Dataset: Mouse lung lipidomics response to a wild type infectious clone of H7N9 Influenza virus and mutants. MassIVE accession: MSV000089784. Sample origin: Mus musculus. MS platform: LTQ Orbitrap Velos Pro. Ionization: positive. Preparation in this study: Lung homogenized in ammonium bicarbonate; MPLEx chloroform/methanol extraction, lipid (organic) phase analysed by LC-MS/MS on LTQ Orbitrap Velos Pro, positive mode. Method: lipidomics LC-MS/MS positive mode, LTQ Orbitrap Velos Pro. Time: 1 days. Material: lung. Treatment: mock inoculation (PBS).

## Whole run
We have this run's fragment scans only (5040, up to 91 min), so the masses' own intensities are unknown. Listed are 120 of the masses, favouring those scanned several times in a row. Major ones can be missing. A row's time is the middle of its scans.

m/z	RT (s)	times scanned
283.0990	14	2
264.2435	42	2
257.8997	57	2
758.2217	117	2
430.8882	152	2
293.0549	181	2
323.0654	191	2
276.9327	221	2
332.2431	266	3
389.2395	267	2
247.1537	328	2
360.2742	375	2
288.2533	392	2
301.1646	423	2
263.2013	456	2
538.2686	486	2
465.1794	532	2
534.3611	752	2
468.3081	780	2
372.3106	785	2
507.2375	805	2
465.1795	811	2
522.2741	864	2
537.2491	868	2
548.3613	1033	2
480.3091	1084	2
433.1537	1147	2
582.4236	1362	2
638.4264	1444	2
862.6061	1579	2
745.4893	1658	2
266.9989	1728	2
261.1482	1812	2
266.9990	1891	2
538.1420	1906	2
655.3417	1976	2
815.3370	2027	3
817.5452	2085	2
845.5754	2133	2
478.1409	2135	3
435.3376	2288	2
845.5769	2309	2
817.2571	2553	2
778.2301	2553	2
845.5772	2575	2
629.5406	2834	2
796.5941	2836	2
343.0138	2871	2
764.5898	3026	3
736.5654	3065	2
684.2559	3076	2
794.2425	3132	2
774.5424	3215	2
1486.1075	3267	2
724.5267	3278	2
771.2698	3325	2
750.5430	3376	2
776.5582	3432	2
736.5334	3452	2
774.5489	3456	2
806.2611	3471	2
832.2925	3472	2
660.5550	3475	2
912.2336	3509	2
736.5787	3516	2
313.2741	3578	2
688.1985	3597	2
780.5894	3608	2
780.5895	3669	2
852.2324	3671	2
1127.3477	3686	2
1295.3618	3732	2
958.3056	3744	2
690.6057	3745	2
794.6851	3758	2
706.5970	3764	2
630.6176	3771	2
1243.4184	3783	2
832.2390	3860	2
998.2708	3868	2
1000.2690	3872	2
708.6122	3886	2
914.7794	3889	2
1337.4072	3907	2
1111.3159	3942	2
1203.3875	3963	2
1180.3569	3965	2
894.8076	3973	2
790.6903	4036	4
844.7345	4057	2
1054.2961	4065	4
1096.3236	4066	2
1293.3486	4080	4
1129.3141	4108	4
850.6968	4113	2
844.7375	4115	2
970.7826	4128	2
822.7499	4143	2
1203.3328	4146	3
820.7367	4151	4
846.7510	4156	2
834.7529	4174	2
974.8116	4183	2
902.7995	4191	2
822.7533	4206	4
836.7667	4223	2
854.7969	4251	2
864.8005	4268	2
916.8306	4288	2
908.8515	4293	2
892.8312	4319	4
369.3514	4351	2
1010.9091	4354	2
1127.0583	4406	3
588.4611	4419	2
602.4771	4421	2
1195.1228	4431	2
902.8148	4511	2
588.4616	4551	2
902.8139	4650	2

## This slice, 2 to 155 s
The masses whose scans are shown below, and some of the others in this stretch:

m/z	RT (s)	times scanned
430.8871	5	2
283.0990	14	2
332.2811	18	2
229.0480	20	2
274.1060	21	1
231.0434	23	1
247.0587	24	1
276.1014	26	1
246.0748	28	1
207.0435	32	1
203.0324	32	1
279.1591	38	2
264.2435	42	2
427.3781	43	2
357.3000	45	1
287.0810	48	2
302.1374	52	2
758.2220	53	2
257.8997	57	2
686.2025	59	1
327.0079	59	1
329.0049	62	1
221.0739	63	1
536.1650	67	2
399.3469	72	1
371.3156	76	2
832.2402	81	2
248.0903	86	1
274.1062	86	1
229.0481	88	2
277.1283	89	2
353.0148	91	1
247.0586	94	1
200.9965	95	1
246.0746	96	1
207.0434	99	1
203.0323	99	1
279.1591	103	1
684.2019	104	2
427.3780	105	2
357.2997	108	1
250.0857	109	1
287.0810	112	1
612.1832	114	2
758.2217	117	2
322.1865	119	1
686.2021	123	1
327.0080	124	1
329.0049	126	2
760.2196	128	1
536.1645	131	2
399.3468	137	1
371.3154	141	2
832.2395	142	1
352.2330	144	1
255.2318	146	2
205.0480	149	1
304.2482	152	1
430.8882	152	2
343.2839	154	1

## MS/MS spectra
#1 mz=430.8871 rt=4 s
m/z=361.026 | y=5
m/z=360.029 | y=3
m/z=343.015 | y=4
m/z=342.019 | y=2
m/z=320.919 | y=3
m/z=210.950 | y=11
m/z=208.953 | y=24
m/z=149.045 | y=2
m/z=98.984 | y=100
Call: Likely inorganic or metal-containing ion.

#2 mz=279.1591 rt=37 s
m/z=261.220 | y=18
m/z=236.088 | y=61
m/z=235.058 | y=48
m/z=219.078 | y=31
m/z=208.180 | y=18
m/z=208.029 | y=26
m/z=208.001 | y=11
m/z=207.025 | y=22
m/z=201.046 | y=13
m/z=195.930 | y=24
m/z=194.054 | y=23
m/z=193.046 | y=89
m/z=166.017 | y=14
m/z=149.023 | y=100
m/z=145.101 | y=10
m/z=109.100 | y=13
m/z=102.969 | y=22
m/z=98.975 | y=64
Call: Ion formula probably C16H23O4+. This scan alone may not settle the call.

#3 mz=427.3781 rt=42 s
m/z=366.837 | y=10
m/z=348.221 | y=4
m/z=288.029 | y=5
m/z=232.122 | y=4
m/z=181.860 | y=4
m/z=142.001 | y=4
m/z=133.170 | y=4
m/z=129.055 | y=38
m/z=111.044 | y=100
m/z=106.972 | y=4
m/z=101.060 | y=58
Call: Likely formula C26H50O4 ([M+H]+, ion C26H51O4+). Likely class: Fatty Acyls.
Peak formulas, by exact mass:
  129.055 C6H9O3+
  111.044 C6H7O2+
  101.060 C5H9O2+
Candidates for C26H50O4 [M+H]+, with the chance of each:
  0.21 bis(8-methylnonyl) hexanedioate, CC(C)CCCCCCCOC(=O)CCCCC(=O)OCCCCCCCC(C)C
  0.08 didecyl hexanedioate, CCCCCCCCCCOC(=O)CCCCC(=O)OCCCCCCCCCC
  0.03 bis(5-methyl-2-propan-2-ylhexyl) hexanedioate, CC(C)CCC(COC(=O)CCCCC(=O)OCC(CCC(C)C)C(C)C)C(C)C
  0.68 something else

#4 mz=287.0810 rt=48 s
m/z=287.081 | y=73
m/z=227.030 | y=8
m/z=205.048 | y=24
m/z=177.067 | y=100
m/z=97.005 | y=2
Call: Ranked ion formulas (unconfirmed): C9H21O6P2+ 0.13.

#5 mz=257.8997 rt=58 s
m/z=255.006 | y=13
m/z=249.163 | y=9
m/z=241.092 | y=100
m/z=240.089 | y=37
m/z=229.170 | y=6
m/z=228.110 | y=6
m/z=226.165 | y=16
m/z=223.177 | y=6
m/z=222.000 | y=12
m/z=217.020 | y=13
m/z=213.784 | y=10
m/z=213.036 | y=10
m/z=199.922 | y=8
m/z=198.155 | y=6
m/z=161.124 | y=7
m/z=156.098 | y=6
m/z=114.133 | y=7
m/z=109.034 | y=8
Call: Likely inorganic or metal-containing ion. This scan alone may not settle the call.

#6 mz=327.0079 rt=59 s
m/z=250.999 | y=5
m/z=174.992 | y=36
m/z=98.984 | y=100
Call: Ion formula probably C9H19Cl3O4P+.
Peak formulas, by exact mass:
  250.999 C6H14Cl2O4P+ (loss of C3H5Cl)
Candidates for C9H18Cl3O4P [M+H]+, with the chance of each:
  0.19 Tris(2-chloropropyl) phosphate, CC(Cl)COP(=O)(OCC(C)Cl)OCC(C)Cl
  0.17 Tris(1-chloro-2-propyl)phosphate, CC(CCl)OP(=O)(OC(C)CCl)OC(C)CCl
  0.06 bis(1-chloropropan-2-yl) 2-chloropropyl phosphate, CC(Cl)COP(=O)(OC(C)CCl)OC(C)CCl
  0.04 1-chloropropan-2-yl bis(2-chloropropyl) phosphate, CC(Cl)COP(=O)(OCC(C)Cl)OC(C)CCl
  0.04 Tris(3-chloropropyl) phosphate, O=P(OCCCCl)(OCCCCl)OCCCCl
  0.50 something else

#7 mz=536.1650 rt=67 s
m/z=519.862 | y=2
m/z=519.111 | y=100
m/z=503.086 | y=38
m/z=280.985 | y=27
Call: Likely siloxane background ion. This scan alone may not settle the call.

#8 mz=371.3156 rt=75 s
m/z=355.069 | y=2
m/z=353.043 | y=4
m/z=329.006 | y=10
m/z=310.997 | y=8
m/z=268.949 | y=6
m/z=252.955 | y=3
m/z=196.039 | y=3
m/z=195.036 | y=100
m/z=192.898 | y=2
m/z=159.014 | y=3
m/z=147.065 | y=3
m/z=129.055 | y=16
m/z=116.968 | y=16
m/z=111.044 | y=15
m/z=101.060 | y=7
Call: Ion formula C22H43O4+; adduct and structure open. Some main peaks are unassigned, so the spectrum may be mixed.

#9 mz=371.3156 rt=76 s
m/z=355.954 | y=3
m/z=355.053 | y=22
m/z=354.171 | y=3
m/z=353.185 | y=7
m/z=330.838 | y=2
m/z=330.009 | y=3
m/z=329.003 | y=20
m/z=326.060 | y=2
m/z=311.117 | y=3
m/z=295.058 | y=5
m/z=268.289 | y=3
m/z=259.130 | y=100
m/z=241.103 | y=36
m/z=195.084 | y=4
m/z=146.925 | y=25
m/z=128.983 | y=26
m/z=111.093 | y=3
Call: Ion formula C22H43O4+; adduct and structure open. This scan alone may not settle the call. Some main peaks are unassigned, so the spectrum may be mixed.

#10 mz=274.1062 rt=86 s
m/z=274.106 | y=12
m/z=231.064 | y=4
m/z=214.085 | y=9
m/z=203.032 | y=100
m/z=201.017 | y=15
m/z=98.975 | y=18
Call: No confident match or formula.

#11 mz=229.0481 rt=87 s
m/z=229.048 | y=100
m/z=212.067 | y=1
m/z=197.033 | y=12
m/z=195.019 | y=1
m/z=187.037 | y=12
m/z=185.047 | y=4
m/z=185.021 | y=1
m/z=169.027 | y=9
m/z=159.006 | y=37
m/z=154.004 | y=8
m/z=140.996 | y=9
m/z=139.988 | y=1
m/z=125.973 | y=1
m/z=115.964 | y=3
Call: Likely nickel adduct ion: NiC8H15N2O2+.

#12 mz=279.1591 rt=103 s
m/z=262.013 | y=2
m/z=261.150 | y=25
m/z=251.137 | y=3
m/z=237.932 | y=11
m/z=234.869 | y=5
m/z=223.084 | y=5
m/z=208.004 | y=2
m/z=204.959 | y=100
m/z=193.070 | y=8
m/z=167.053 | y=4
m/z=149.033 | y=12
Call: Ion formula C16H23O4+; adduct and structure open. This scan alone may not settle the call. Some main peaks are unassigned, so the spectrum may be mixed.

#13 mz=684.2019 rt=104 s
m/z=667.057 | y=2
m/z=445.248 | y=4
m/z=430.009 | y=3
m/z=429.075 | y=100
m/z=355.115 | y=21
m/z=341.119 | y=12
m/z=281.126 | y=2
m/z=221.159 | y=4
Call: Likely siloxane background ion. This scan alone may not settle the call.

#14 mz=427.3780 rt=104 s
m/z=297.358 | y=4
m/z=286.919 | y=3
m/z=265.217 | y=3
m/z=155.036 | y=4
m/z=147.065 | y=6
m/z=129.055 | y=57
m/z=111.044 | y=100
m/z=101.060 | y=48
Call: Likely formula C26H50O4 ([M+H]+, ion C26H51O4+). Likely class: Fatty Acyls.
Peak formulas, by exact mass:
  147.065 C6H11O4+
  129.055 C6H9O3+
  111.044 C6H7O2+
  101.060 C5H9O2+
Candidates for C26H50O4 [M+H]+, with the chance of each:
  0.21 bis(8-methylnonyl) hexanedioate, CC(C)CCCCCCCOC(=O)CCCCC(=O)OCCCCCCCC(C)C
  0.08 didecyl hexanedioate, CCCCCCCCCCOC(=O)CCCCC(=O)OCCCCCCCCCC
  0.03 bis(5-methyl-2-propan-2-ylhexyl) hexanedioate, CC(C)CCC(COC(=O)CCCCC(=O)OCC(CCC(C)C)C(C)C)C(C)C
  0.68 something else

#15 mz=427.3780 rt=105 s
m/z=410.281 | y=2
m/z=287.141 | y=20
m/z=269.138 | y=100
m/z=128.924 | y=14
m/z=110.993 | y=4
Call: Ion formula C26H51O4+; adduct and structure open. This scan alone may not settle the call. Some main peaks are unassigned, so the spectrum may be mixed.

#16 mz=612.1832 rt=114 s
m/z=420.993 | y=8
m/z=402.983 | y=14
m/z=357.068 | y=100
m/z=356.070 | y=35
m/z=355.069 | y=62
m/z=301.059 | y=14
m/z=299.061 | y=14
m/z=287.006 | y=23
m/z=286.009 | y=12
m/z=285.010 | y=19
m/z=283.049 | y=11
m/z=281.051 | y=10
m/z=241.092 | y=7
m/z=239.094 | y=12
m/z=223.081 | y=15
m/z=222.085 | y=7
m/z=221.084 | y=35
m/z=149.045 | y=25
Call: Likely siloxane background ion. This scan alone may not settle the call.

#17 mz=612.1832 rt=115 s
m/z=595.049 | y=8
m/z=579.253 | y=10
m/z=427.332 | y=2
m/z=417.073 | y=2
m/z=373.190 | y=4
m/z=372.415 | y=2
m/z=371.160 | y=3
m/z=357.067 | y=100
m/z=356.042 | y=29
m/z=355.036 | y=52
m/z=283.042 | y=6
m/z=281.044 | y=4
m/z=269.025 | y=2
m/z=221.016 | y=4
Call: Likely siloxane background ion. This scan alone may not settle the call.

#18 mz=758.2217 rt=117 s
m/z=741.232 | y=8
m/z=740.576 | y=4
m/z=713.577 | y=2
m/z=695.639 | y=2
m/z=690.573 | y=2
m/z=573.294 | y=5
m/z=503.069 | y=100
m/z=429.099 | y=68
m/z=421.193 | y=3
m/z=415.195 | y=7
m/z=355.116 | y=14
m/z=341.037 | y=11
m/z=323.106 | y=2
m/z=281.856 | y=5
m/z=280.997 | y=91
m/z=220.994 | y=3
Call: Likely siloxane background ion. This scan alone may not settle the call.

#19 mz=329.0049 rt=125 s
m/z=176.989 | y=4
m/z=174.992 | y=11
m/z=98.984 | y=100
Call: Ion formula probably C9H19Cl3O4P+. The selected precursor is its M+2 isotope peak.

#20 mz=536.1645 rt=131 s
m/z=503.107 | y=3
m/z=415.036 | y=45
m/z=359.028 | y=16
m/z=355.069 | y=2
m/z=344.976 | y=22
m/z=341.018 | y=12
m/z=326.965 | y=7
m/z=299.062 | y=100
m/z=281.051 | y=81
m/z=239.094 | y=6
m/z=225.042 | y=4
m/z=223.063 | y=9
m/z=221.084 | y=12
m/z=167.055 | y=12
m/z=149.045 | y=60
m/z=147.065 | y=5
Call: By mass alone: 149.045 C5H9O5+, 147.065 C6H11O4+.

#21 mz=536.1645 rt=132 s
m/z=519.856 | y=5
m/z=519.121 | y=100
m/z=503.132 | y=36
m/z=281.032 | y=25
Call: Likely siloxane background ion. This scan alone may not settle the call.

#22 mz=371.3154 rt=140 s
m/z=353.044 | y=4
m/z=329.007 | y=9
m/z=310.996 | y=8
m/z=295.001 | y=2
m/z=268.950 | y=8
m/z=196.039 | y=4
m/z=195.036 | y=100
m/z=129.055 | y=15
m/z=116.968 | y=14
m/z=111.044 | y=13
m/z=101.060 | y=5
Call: Ion formula C22H43O4+; adduct and structure open. Some main peaks are unassigned, so the spectrum may be mixed.

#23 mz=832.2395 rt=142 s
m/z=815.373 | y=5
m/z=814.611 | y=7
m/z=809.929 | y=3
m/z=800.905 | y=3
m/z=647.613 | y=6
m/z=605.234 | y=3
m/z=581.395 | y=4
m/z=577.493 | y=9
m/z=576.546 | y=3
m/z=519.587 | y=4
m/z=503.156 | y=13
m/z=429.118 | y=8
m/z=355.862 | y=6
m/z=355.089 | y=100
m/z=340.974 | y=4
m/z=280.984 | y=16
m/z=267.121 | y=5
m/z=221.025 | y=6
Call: Likely siloxane background ion. This scan alone may not settle the call.

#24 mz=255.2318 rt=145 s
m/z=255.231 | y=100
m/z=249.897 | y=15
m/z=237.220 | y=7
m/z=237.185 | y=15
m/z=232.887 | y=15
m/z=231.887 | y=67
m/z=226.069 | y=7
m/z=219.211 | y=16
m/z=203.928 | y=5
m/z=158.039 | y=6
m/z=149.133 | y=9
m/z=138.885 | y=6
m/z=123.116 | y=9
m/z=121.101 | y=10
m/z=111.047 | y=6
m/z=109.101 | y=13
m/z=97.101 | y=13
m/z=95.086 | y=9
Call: Ion formula probably C16H31O2+. The call may need more than this one scan.

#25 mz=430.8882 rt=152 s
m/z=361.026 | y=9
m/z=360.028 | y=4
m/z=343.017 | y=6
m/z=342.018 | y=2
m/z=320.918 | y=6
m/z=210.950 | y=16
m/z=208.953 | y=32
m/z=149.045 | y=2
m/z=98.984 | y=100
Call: Likely inorganic or metal-containing ion.

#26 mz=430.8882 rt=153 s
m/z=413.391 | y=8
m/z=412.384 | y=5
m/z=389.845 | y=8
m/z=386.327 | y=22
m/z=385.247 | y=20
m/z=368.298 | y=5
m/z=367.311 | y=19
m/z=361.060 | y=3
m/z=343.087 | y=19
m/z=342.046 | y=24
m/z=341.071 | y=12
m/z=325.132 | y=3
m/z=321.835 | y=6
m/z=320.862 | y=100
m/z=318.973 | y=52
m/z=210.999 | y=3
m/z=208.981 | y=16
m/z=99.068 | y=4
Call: Likely inorganic or metal-containing ion. This scan alone may not settle the call.

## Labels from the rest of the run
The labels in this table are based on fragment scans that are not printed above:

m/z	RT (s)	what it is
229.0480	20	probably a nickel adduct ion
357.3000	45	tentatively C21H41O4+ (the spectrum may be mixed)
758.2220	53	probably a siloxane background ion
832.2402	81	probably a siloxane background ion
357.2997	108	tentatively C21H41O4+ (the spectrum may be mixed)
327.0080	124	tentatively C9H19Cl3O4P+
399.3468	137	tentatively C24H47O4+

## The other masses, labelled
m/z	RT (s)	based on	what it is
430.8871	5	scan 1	probably an inorganic or metal-containing ion
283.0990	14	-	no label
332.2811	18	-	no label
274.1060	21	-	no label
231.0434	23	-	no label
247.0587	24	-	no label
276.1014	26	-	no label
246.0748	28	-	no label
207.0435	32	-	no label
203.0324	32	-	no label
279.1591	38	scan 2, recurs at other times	tentatively C16H23O4+ (perhaps background, or a peak's tail)
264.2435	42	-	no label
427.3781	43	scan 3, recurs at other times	probably C26H50O4 [M+H]+ (perhaps background, or a peak's tail)
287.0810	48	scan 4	no label
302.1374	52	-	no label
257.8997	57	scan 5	probably an inorganic or metal-containing ion
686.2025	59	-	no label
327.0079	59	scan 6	tentatively C9H19Cl3O4P+
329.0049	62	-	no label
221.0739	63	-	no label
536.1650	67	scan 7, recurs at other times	probably a siloxane background ion (perhaps background, or a peak's tail)
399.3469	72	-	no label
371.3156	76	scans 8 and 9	probably C22H43O4+ (the spectrum may be mixed)
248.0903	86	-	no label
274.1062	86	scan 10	no label
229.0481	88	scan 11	probably a nickel adduct ion
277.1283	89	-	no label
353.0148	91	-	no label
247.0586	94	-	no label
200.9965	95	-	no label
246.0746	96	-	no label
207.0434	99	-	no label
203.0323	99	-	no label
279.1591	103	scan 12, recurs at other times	probably C16H23O4+ (the spectrum may be mixed) (perhaps background, or a peak's tail)
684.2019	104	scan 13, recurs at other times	probably a siloxane background ion (perhaps background, or a peak's tail)
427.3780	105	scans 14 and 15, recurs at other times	probably C26H50O4 [M+H]+ (perhaps background, or a peak's tail)
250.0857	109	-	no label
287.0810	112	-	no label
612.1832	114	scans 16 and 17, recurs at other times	probably a siloxane background ion (perhaps background, or a peak's tail)
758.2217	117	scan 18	probably a siloxane background ion
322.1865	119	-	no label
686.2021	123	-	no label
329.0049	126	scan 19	perhaps an isotope peak of C9H19Cl3O4P+
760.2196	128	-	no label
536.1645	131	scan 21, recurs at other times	probably a siloxane background ion (perhaps background, or a peak's tail)
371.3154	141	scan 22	probably C22H43O4+ (the spectrum may be mixed)
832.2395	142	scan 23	probably a siloxane background ion
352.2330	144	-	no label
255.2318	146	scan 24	tentatively C16H31O2+
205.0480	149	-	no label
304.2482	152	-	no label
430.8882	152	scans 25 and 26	probably an inorganic or metal-containing ion
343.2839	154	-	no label